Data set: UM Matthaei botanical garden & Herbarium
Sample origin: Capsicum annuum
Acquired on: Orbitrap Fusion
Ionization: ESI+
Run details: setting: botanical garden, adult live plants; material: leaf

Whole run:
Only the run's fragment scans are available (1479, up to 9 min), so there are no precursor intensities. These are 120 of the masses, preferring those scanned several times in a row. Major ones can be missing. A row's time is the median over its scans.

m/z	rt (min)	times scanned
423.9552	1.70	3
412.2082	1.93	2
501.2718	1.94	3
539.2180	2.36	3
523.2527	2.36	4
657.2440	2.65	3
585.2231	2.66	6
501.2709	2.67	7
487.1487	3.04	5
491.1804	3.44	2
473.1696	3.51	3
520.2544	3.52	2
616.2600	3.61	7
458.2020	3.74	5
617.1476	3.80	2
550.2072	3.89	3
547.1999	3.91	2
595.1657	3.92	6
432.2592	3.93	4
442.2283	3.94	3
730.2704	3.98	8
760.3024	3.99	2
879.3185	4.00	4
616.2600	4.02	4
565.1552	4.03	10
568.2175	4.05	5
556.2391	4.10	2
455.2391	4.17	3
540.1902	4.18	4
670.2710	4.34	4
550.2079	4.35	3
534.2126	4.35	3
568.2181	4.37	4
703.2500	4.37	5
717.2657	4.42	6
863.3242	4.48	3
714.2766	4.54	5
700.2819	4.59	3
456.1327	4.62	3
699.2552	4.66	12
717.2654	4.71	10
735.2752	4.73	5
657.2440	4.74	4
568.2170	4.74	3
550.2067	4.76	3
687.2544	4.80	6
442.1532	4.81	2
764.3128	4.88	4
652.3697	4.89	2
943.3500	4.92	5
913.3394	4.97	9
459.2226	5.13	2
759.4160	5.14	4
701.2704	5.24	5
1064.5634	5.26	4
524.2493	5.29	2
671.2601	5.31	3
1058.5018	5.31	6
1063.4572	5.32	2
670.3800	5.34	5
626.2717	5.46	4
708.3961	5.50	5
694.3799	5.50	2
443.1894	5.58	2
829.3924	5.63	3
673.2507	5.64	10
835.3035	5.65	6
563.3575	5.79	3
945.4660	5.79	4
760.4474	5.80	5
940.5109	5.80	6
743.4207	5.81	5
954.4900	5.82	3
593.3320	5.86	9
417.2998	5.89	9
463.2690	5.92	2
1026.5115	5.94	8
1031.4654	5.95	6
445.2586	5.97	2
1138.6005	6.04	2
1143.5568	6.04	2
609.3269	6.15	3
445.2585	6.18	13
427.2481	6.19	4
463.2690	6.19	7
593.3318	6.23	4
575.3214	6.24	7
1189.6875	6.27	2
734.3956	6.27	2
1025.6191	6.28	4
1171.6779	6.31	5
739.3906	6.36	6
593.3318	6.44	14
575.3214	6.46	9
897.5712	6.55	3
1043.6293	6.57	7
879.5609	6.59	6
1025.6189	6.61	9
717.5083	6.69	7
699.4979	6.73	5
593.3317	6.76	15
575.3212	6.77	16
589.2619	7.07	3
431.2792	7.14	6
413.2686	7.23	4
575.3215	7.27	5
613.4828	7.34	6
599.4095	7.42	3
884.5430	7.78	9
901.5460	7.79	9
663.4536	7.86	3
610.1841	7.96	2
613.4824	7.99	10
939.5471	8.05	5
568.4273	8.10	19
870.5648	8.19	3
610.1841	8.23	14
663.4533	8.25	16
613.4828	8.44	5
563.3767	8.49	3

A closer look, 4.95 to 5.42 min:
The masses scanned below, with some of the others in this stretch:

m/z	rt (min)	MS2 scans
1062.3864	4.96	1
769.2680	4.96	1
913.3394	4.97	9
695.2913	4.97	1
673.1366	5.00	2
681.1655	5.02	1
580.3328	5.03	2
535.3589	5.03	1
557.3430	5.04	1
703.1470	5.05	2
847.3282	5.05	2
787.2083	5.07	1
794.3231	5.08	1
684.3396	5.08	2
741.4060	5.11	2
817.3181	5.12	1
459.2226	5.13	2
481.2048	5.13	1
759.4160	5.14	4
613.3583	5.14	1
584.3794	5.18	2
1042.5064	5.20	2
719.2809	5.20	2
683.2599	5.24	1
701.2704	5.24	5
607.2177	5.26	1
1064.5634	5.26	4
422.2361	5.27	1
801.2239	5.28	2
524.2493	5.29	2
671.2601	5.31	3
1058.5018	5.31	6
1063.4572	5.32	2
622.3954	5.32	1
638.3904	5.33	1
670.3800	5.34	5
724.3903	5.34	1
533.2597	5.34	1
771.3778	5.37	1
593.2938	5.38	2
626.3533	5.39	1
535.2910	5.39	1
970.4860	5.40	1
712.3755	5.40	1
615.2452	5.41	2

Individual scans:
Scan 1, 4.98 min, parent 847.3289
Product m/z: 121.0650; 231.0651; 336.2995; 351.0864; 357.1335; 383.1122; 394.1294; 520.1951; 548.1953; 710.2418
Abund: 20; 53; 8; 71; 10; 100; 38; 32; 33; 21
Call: Ion C44H51N2O15+, likely [M+H]+ of C44H50N2O15; structure open. (p = 0.96).
Fragment ions: 121.0650 = C8H9O+; 231.0651 = C13H11O4+; 351.0864 = C20H15O6+; 357.1335 = C20H21O6+; 383.1122 = C21H19O7+; 394.1294 = C22H20NO6+; 520.1951 = C26H32O11+•; 548.1953 = C33H28N2O6+•

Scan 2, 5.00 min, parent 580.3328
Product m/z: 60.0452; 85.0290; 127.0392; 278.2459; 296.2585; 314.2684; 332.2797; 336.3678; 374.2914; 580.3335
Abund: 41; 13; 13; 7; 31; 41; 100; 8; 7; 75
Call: Ion C27H50NO12+, likely [M+H]+ of C27H49NO12; structure open. (p = 0.92).
Fragment ions: 60.0452 = C2H6NO+; 85.0290 = C4H5O2+; 127.0392 = C6H7O3+; 296.2585 = C18H34NO2+; 314.2684 = C18H36NO3+; 332.2797 = C18H38NO4+; 374.2914 = C20H40NO5+; 580.3335 = precursor

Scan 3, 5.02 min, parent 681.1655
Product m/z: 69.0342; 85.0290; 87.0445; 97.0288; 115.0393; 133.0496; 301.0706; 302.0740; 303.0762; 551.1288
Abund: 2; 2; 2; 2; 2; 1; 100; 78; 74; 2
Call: [M+H]+ of C30H32O18; a weak lead is Chrysoeriol 7-O-(6''-malonyl-apiosyl-glucoside), COc1cc(-c2cc(=O)c3c(O)cc(OC4OC(COC(=O)CC(=O)O)C(O)C(O)C4OC4OCC(O)(CO)C4O)cc3o2)ccc1O or something close to it.

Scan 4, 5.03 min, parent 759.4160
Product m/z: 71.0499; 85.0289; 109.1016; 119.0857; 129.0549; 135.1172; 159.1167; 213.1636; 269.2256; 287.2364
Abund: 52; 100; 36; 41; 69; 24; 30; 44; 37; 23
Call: Ion C38H63O15+, likely [M+H]+ of C38H62O15; structure open. (p = 0.94). Class: Prenol lipids.
Fragment ions: 71.0499 = C4H7O+; 85.0289 = C4H5O2+; 109.1016 = C8H13+; 119.0857 = C9H11+; 129.0549 = C6H9O3+; 135.1172 = C10H15+; 159.1167 = C12H15+; 213.1636 = C16H21+; 269.2256 = C20H29+; 287.2364 = C20H31O+

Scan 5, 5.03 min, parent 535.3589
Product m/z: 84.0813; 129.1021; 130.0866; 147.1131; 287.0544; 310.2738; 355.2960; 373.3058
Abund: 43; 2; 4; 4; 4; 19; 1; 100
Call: Ion formula probably C26H51N2O9+. Another ion of the same compound would help confirm this. (p = 0.79).
Fragment ions: 84.0813 = C5H10N+; 310.2738 = C19H36NO2+; 373.3058 = C20H41N2O4+

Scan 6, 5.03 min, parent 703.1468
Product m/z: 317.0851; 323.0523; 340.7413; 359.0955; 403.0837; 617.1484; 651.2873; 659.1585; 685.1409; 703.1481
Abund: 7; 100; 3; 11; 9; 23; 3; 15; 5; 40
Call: Elutes with scan 3, and together they fit one molecule, C30H32O18, as [M+H]+ there and [M+Na]+ here. So this ion is probably C30H32NaO18+.
Fragment ions: 317.0851 = C11H18NaO9+; 323.0523 = C16H12NaO6+; 359.0955 = C13H20NaO10+; 617.1484 = C27H30NaO15+; 659.1585 = C29H32NaO16+; 703.1481 = precursor

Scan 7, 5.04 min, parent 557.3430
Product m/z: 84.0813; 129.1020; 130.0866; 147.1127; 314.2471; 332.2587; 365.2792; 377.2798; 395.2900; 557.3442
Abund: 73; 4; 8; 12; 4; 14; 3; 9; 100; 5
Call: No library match. No formula scored well. Precursor loses C6H10O5 to 395.2900. Small ions: 147.1127 C6H15N2O2+, 130.0866 C6H12NO2+.

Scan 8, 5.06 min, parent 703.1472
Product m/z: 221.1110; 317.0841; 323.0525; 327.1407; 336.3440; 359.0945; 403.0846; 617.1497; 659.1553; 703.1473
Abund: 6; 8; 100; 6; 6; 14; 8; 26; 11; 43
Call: Elutes with scan 3, and together they fit one molecule, C30H32O18, as [M+H]+ there and [M+Na]+ here. [M+Na]+ of C30H32O18; a weak lead is Chrysoeriol 7-O-(6''-malonyl-apiosyl-glucoside), COc1cc(-c2cc(=O)c3c(O)cc(OC4OC(COC(=O)CC(=O)O)C(O)C(O)C4OC4OCC(O)(CO)C4O)cc3o2)ccc1O or something close to it. (p = 0.50). Class: Flavonoids. Another ion of the same compound would help confirm this.
Fragment ions: 317.0841 = C11H18NaO9+; 323.0525 = C16H12NaO6+; 327.1407 = C14H24NaO7+; 359.0945 = C13H20NaO10+; 403.0846 = C14H20NaO12+; 703.1473 = precursor

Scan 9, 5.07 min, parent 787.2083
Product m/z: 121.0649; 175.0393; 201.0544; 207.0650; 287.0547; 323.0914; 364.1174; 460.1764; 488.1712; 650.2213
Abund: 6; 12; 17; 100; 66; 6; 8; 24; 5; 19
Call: Ion formula probably C37H39O19+. (p = 0.70).
Fragment ions: 121.0649 = C8H9O+; 175.0393 = C10H7O3+; 201.0544 = C12H9O3+; 207.0650 = C11H11O4+; 287.0547 = C15H11O6+; 323.0914 = C19H15O5+

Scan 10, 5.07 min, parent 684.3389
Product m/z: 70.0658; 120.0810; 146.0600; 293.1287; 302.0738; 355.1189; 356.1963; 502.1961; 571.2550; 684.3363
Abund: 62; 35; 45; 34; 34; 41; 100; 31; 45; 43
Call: Ion C38H46N5O7+, likely [M+H]+ of C38H45N5O7; structure open. (p = 0.93).
Fragment ions: 70.0658 = C4H8N+; 120.0810 = C8H10N+; 146.0600 = C9H8NO+; 293.1287 = C18H17N2O2+; 302.0738 = C9H12N5O7+; 355.1189 = C21H15N4O2+; 356.1963 = C20H26N3O3+; 502.1961 = C28H28N3O6+; 571.2550 = C32H35N4O6+; 684.3363 = precursor

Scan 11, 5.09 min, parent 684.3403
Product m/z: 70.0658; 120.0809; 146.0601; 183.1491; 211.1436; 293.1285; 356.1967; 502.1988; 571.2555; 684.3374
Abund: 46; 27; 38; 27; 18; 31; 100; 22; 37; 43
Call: Ion C38H46N5O7+, likely [M+H]+ of C38H45N5O7; structure open. (p = 0.95).
Fragment ions: 70.0658 = C4H8N+; 120.0809 = C8H10N+; 146.0601 = C9H8NO+; 183.1491 = C10H19N2O+; 211.1436 = C11H19N2O2+; 293.1285 = C18H17N2O2+; 356.1967 = C20H26N3O3+; 571.2555 = C32H35N4O6+; 684.3374 = precursor

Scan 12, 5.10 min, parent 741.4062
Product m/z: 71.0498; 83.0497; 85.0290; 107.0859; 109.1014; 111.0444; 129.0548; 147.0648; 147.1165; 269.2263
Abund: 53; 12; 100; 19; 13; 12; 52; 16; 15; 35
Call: Comes out with scan 4, and the two masses fit one molecule, C38H62O15, as [M+H]+ there and [M+H-H2O]+ here. The ion is then C38H61O14+.
Fragment ions: 71.0498 = C4H7O+; 83.0497 = C5H7O+; 85.0290 = C4H5O2+; 107.0859 = C8H11+; 109.1014 = C8H13+; 111.0444 = C6H7O2+; 129.0548 = C6H9O3+; 147.0648 = C6H11O4+; 147.1165 = C11H15+; 269.2263 = C20H29+

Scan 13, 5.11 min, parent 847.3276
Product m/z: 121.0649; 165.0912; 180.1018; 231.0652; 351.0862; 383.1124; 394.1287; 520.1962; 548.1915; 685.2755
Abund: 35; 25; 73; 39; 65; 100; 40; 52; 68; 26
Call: Ion C44H51N2O15+, likely [M+H]+ of C44H50N2O15; structure open. (p = 0.94).
Fragment ions: 121.0649 = C8H9O+; 165.0912 = C10H13O2+; 180.1018 = C10H14NO2+; 231.0652 = C13H11O4+; 351.0862 = C20H15O6+; 383.1124 = C21H19O7+; 394.1287 = C22H20NO6+; 520.1962 = C29H30NO8+; 548.1915 = C30H30NO9+; 685.2755 = C38H41N2O10+

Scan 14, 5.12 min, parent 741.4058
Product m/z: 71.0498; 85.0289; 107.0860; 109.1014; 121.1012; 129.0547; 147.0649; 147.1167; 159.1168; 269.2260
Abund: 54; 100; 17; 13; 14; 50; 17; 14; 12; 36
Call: Elutes with scan 4, and together they fit one molecule, C38H62O15, as [M+H]+ there and [M+H-H2O]+ here. So this ion is probably C38H61O14+.
Fragment ions: 71.0498 = C4H7O+; 85.0289 = C4H5O2+; 107.0860 = C8H11+; 109.1014 = C8H13+; 121.1012 = C9H13+; 129.0547 = C6H9O3+; 147.0649 = C6H11O4+; 147.1167 = C11H15+; 159.1168 = C12H15+; 269.2260 = C20H29+

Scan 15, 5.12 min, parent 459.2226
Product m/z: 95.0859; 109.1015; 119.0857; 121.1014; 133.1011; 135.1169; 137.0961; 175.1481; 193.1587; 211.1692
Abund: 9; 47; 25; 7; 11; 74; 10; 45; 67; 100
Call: [M+H]+ of C22H34O10; a weak lead is CC1=CC(=O)CC(C)(C)C1CCC(C)OC1OC(COC(=O)CC(=O)O)C(O)C(O)C1O or something close to it. (p = 0.70).
Fragment ions: 95.0859 = C7H11+; 109.1015 = C8H13+; 119.0857 = C9H11+; 121.1014 = C9H13+; 133.1011 = C10H13+; 135.1169 = C10H15+; 137.0961 = C9H13O+; 175.1481 = C13H19+; 193.1587 = C13H21O+; 211.1692 = C13H23O2+

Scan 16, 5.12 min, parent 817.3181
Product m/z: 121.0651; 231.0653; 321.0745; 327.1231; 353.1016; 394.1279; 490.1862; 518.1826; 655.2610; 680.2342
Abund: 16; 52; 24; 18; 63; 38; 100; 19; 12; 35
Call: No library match. No formula scored well. Small ions: 121.0651 C8H9O+.

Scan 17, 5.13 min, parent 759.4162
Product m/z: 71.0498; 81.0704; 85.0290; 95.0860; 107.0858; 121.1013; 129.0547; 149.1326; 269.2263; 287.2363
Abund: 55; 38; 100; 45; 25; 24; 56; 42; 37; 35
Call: Ion C38H63O15+, likely [M+H]+ of C38H62O15; structure open. (p = 0.95).
Fragment ions: 71.0498 = C4H7O+; 81.0704 = C6H9+; 85.0290 = C4H5O2+; 95.0860 = C7H11+; 107.0858 = C8H11+; 121.1013 = C9H13+; 129.0547 = C6H9O3+; 149.1326 = C11H17+; 269.2263 = C20H29+; 287.2363 = C20H31O+

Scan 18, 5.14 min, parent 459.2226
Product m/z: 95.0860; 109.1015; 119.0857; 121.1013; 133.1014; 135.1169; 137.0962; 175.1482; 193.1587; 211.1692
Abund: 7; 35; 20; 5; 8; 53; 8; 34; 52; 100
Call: [M+H]+ of C22H34O10; a weak lead is CC1=CC(=O)CC(C)(C)C1CCC(C)OC1OC(COC(=O)CC(=O)O)C(O)C(O)C1O or something close to it. (p = 0.70).
Fragment ions: 95.0860 = C7H11+; 109.1015 = C8H13+; 119.0857 = C9H11+; 121.1013 = C9H13+; 133.1014 = C10H13+; 135.1169 = C10H15+; 137.0962 = C9H13O+; 175.1482 = C13H19+; 193.1587 = C13H21O+; 211.1692 = C13H23O2+

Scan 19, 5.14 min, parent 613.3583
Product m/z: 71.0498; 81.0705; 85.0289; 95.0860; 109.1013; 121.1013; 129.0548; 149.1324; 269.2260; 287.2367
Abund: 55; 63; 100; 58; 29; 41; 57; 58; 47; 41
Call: Composition C32H53O11+; not identified further. (p = 0.98).
Fragment ions: 71.0498 = C4H7O+; 81.0705 = C6H9+; 85.0289 = C4H5O2+; 95.0860 = C7H11+; 109.1013 = C8H13+; 121.1013 = C9H13+; 129.0548 = C6H9O3+; 149.1324 = C11H17+; 269.2260 = C20H29+; 287.2367 = C20H31O+

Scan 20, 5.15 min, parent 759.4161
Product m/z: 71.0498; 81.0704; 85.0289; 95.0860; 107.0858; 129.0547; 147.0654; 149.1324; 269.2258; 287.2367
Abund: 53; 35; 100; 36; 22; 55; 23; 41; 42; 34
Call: Composition C38H63O15+; not identified further. (p = 1.00).
Fragment ions: 71.0498 = C4H7O+; 81.0704 = C6H9+; 85.0289 = C4H5O2+; 95.0860 = C7H11+; 107.0858 = C8H11+; 129.0547 = C6H9O3+; 147.0654 = C6H11O4+; 149.1324 = C11H17+; 269.2258 = C20H29+; 287.2367 = C20H31O+

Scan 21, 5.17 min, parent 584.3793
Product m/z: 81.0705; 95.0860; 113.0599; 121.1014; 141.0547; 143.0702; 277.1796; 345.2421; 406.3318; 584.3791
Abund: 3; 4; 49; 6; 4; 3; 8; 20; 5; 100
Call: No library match. Ranked ion formulas (unconfirmed): C31H54NO9+, score 0.80. If C31H54NO9+: fragments: 406.3318 C25H44NO3+, 345.2421 C22H33O3+, 277.1796 C17H25O3+, 143.0702 C7H11O3+, 141.0547 C7H9O3+, 121.1014 C9H13+, 113.0599 C6H9O2+, 95.0860 C7H11+, 81.0705 C6H9+.

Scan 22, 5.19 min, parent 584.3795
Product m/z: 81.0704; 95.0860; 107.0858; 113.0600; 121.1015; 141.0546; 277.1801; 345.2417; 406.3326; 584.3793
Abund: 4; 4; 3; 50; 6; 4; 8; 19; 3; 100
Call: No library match. Ranked ion formulas (unconfirmed): C31H54NO9+, score 0.81. If C31H54NO9+: assigned product ions: 406.3326 C25H44NO3+, 345.2417 C22H33O3+, 277.1801 C17H25O3+, 141.0546 C7H9O3+, 121.1015 C9H13+, 113.0600 C6H9O2+, 107.0858 C8H11+, 95.0860 C7H11+, 81.0704 C6H9+.

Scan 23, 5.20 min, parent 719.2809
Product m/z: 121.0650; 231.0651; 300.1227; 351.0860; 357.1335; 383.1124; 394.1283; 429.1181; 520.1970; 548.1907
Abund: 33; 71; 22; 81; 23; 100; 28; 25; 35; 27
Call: Ion C38H43N2O12+, likely [M+H]+ of C38H42N2O12; structure open. (p = 0.98).
Fragment ions: 121.0650 = C8H9O+; 231.0651 = C13H11O4+; 300.1227 = C17H18NO4+; 351.0860 = C20H15O6+; 357.1335 = C20H21O6+; 383.1124 = C21H19O7+; 394.1283 = C22H20NO6+; 429.1181 = C22H21O9+; 520.1970 = C29H30NO8+; 548.1907 = C30H30NO9+

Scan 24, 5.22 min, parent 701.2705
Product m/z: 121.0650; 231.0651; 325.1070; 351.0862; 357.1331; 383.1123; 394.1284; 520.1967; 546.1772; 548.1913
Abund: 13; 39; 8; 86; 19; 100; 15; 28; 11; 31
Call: Comes out with scan 23, and the two masses fit one molecule, C38H42N2O12, as [M+H]+ there and [M+H-H2O]+ here. So this ion is probably C38H41N2O11+.
Fragment ions: 121.0650 = C8H9O+; 231.0651 = C13H11O4+; 325.1070 = C19H17O5+; 351.0862 = C20H15O6+; 357.1331 = C20H21O6+; 383.1123 = C21H19O7+; 394.1284 = C22H20NO6+; 520.1967 = C29H30NO8+; 546.1772 = C30H28NO9+; 548.1913 = C30H30NO9+

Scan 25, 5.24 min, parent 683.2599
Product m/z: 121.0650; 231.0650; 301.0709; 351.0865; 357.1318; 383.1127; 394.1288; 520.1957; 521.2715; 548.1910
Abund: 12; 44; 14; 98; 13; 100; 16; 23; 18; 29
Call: Appears at about the same time as scan 23, and together they fit one molecule, C38H42N2O12, as [M+H]+ there and [M+H-2H2O]+ here. That would make the ion C38H39N2O10+.
Fragment ions: 121.0650 = C8H9O+; 231.0650 = C13H11O4+; 301.0709 = C16H13O6+; 351.0865 = C20H15O6+; 383.1127 = C21H19O7+; 394.1288 = C22H20NO6+; 520.1957 = C29H30NO8+; 548.1910 = C30H30NO9+

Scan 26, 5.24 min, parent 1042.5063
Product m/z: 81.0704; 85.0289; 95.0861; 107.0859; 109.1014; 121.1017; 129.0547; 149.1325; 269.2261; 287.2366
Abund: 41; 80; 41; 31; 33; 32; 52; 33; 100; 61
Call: Ion C47H80NO24+, likely [M+NH4]+ of C47H76O24; structure open. (p = 0.94).
Fragment ions: 81.0704 = C6H9+; 85.0289 = C4H5O2+; 95.0861 = C7H11+; 107.0859 = C8H11+; 109.1014 = C8H13+; 121.1017 = C9H13+; 129.0547 = C6H9O3+; 149.1325 = C11H17+; 269.2261 = C20H29+; 287.2366 = C20H31O+

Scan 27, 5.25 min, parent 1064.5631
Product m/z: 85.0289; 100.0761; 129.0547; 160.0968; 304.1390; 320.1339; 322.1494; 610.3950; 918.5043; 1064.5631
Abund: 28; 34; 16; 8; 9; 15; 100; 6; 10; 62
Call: Composition C51H86NO22+; not identified further. (p = 0.92). Class: Steroids and steroid derivatives.
Fragment ions: 85.0289 = C4H5O2+; 100.0761 = C5H10NO+; 129.0547 = C6H9O3+; 160.0968 = C7H14NO3+; 304.1390 = C13H22NO7+; 320.1339 = C13H22NO8+; 322.1494 = C13H24NO8+; 610.3950 = C33H56NO9+; 918.5043 = C45H76NO18+; 1064.5631 = precursor

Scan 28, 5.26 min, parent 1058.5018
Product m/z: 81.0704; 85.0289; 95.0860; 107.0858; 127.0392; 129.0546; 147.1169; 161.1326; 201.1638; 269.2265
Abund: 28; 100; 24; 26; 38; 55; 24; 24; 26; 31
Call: Ion C47H80NO25+, likely [M+NH4]+ of C47H76O25; structure open. (p = 0.88).
Fragment ions: 81.0704 = C6H9+; 85.0289 = C4H5O2+; 95.0860 = C7H11+; 107.0858 = C8H11+; 127.0392 = C6H7O3+; 129.0546 = C6H9O3+; 147.1169 = C11H15+; 161.1326 = C12H17+; 201.1638 = C15H21+; 269.2265 = C20H29+

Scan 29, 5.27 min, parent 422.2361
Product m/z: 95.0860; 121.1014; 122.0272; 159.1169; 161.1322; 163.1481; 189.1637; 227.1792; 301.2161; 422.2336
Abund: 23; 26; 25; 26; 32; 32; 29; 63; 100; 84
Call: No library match. Ranked ion formulas (unconfirmed): C23H36NO4S+, score 0.88. Top candidate: [M+H]+ of C23H35NO4S. If C23H36NO4S+: assigned ions: 301.2161 C20H29O2+, 227.1792 C17H23+, 189.1637 C14H21+, 163.1481 C12H19+, 161.1322 C12H17+, 159.1169 C12H15+, 122.0272 C3H8NO2S+, 121.1014 C9H13+, 95.0860 C7H11+.

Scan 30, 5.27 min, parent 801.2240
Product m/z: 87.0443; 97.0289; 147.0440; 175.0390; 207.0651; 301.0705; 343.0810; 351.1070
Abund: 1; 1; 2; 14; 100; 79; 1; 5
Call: Composition C38H41O19+; not identified further. (p = 0.99).
Fragment ions: 175.0390 = C10H7O3+; 207.0651 = C11H11O4+; 301.0705 = C16H13O6+; 351.1070 = C17H19O8+

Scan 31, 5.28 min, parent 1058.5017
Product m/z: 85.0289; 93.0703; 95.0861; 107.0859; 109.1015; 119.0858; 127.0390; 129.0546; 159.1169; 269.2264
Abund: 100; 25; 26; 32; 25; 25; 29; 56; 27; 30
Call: Ion C47H80NO25+, likely [M+NH4]+ of C47H76O25; structure open. (p = 0.89). Class: Prenol lipids.
Fragment ions: 85.0289 = C4H5O2+; 93.0703 = C7H9+; 95.0861 = C7H11+; 107.0859 = C8H11+; 109.1015 = C8H13+; 119.0858 = C9H11+; 127.0390 = C6H7O3+; 129.0546 = C6H9O3+; 159.1169 = C12H15+; 269.2264 = C20H29+

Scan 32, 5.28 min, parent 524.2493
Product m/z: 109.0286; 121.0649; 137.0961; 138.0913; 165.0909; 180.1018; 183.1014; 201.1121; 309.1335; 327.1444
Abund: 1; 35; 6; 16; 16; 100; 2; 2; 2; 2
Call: Composition C26H38NO10+; not identified further. (p = 0.98).
Fragment ions: 121.0649 = C8H9O+; 137.0961 = C9H13O+; 138.0913 = C8H12NO+; 165.0909 = C10H13O2+; 180.1018 = C10H14NO2+

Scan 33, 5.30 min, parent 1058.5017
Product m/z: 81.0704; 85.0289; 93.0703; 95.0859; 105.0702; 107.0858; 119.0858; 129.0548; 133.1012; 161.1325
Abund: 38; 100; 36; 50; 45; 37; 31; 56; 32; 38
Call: Ion C47H80NO25+, likely [M+NH4]+ of C47H76O25; structure open. (p = 0.89).
Fragment ions: 81.0704 = C6H9+; 85.0289 = C4H5O2+; 93.0703 = C7H9+; 95.0859 = C7H11+; 105.0702 = C8H9+; 107.0858 = C8H11+; 119.0858 = C9H11+; 129.0548 = C6H9O3+; 133.1012 = C10H13+; 161.1325 = C12H17+

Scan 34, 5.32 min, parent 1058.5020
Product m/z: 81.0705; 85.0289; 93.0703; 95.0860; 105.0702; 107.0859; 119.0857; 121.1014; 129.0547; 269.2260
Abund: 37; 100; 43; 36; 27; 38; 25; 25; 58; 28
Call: Ion C47H80NO25+, likely [M+NH4]+ of C47H76O25; structure open. (p = 0.89). Class: Prenol lipids.
Fragment ions: 81.0705 = C6H9+; 85.0289 = C4H5O2+; 93.0703 = C7H9+; 95.0860 = C7H11+; 105.0702 = C8H9+; 107.0859 = C8H11+; 119.0857 = C9H11+; 121.1014 = C9H13+; 129.0547 = C6H9O3+; 269.2260 = C20H29+

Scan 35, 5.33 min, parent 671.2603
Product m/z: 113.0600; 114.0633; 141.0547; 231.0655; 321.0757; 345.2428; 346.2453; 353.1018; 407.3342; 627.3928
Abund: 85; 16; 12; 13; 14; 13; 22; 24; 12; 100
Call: Ion C37H39N2O10+, likely [M+H]+ of C37H38N2O10; structure open. A better scan would help confirm this. (p = 0.93).
Fragment ions: 113.0600 = C6H9O2+; 141.0547 = C7H9O3+; 231.0655 = C13H11O4+; 321.0757 = C19H13O5+; 353.1018 = C20H17O6+

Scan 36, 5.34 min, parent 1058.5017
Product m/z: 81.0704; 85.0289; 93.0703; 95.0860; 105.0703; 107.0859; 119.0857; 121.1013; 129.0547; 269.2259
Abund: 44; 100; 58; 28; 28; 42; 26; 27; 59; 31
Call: Ion C47H80NO25+, likely [M+NH4]+ of C47H76O25; structure open. (p = 0.89). Class: Prenol lipids.
Fragment ions: 81.0704 = C6H9+; 85.0289 = C4H5O2+; 93.0703 = C7H9+; 95.0860 = C7H11+; 105.0703 = C8H9+; 107.0859 = C8H11+; 119.0857 = C9H11+; 121.1013 = C9H13+; 129.0547 = C6H9O3+; 269.2259 = C20H29+

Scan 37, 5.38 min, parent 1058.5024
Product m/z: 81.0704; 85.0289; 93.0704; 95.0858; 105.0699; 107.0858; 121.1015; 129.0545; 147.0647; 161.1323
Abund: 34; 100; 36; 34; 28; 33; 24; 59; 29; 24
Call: Ion C47H80NO25+, likely [M+NH4]+ of C47H76O25; structure open. (p = 0.89). Class: Prenol lipids.
Fragment ions: 81.0704 = C6H9+; 85.0289 = C4H5O2+; 93.0704 = C7H9+; 95.0858 = C7H11+; 105.0699 = C8H9+; 107.0858 = C8H11+; 121.1015 = C9H13+; 129.0545 = C6H9O3+; 147.0647 = C6H11O4+; 161.1323 = C12H17+

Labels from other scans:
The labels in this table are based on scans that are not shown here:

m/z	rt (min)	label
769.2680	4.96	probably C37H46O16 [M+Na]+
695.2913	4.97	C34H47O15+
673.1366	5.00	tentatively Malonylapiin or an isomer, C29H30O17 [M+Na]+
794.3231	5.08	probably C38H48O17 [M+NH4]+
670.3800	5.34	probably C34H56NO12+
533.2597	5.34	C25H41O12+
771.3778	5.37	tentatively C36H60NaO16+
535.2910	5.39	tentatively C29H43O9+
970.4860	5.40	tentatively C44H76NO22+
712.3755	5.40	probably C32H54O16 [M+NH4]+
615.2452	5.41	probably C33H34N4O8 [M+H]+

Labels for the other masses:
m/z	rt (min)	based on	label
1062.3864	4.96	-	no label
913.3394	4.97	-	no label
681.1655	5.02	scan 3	tentatively Chrysoeriol 7-O-(6''-malonyl-apiosyl-glucoside) or an isomer, C30H32O18 [M+H]+
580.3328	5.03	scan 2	probably C27H49NO12 [M+H]+
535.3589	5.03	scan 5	tentatively C26H51N2O9+
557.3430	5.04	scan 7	no label
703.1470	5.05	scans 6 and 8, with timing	probably [M+Na]+ of the molecule that gives 681.1655 (C30H32O18)
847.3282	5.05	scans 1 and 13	probably C44H50N2O15 [M+H]+
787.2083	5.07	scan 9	tentatively C37H39O19+
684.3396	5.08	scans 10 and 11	probably C38H45N5O7 [M+H]+
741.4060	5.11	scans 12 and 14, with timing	probably [M+H-H2O]+ of the molecule that gives 759.4160 (C38H62O15)
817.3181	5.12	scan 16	no label
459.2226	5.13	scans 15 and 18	tentatively CC1=CC(=O)CC(C)(C)C1CCC(C)OC1OC(COC(=O)CC(=O)O)C(O)C(O)C1O or an isomer, C22H34O10 [M+H]+
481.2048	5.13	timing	probably [M+Na]+ of the molecule that gives 459.2226 (C22H34O10)
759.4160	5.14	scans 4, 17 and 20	probably C38H62O15 [M+H]+
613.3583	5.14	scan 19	C32H53O11+
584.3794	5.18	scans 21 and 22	no label
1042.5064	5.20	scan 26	probably C47H76O24 [M+NH4]+
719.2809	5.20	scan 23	probably C38H42N2O12 [M+H]+
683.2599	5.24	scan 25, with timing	probably [M+H-2H2O]+ of the molecule that gives 719.2809 (C38H42N2O12)
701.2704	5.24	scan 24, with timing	probably [M+H-H2O]+ of the molecule that gives 719.2809 (C38H42N2O12)
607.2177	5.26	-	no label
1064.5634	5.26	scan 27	C51H86NO22+
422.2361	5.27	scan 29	no label
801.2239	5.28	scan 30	C38H41O19+
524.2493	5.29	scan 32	C26H38NO10+
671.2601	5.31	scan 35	probably C37H38N2O10 [M+H]+
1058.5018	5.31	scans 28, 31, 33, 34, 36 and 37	probably C47H76O25 [M+NH4]+
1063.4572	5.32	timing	probably [M+Na]+ of the molecule that gives 1058.5018 (C47H76O25)
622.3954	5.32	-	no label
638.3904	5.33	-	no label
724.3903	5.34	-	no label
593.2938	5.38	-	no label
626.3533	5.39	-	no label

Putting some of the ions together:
- At 5.02 min, 2 masses probably come from one molecule, tentatively Chrysoeriol 7-O-(6''-malonyl-apiosyl-glucoside) or an isomer (C30H32O18): 681.1655 [M+H]+ and 703.1470 [M+Na]+.
- At 5.13 min, 2 masses probably come from one molecule, tentatively CC1=CC(=O)CC(C)(C)C1CCC(C)OC1OC(COC(=O)CC(=O)O)C(O)C(O)C1O or an isomer (C22H34O10): 459.2226 [M+H]+ and 481.2048 [M+Na]+.
- At 5.14 min, 2 masses probably come from one molecule, C38H62O15: 759.4160 [M+H]+ and 741.4060 [M+H-H2O]+.
- At 5.20 min, 3 masses probably come from one molecule, C38H42N2O12: 719.2809 [M+H]+, 701.2704 [M+H-H2O]+ and 683.2599 [M+H-2H2O]+.
- At 5.31 min, 2 masses probably come from one molecule, C47H76O25: 1058.5018 [M+NH4]+ and 1063.4572 [M+Na]+.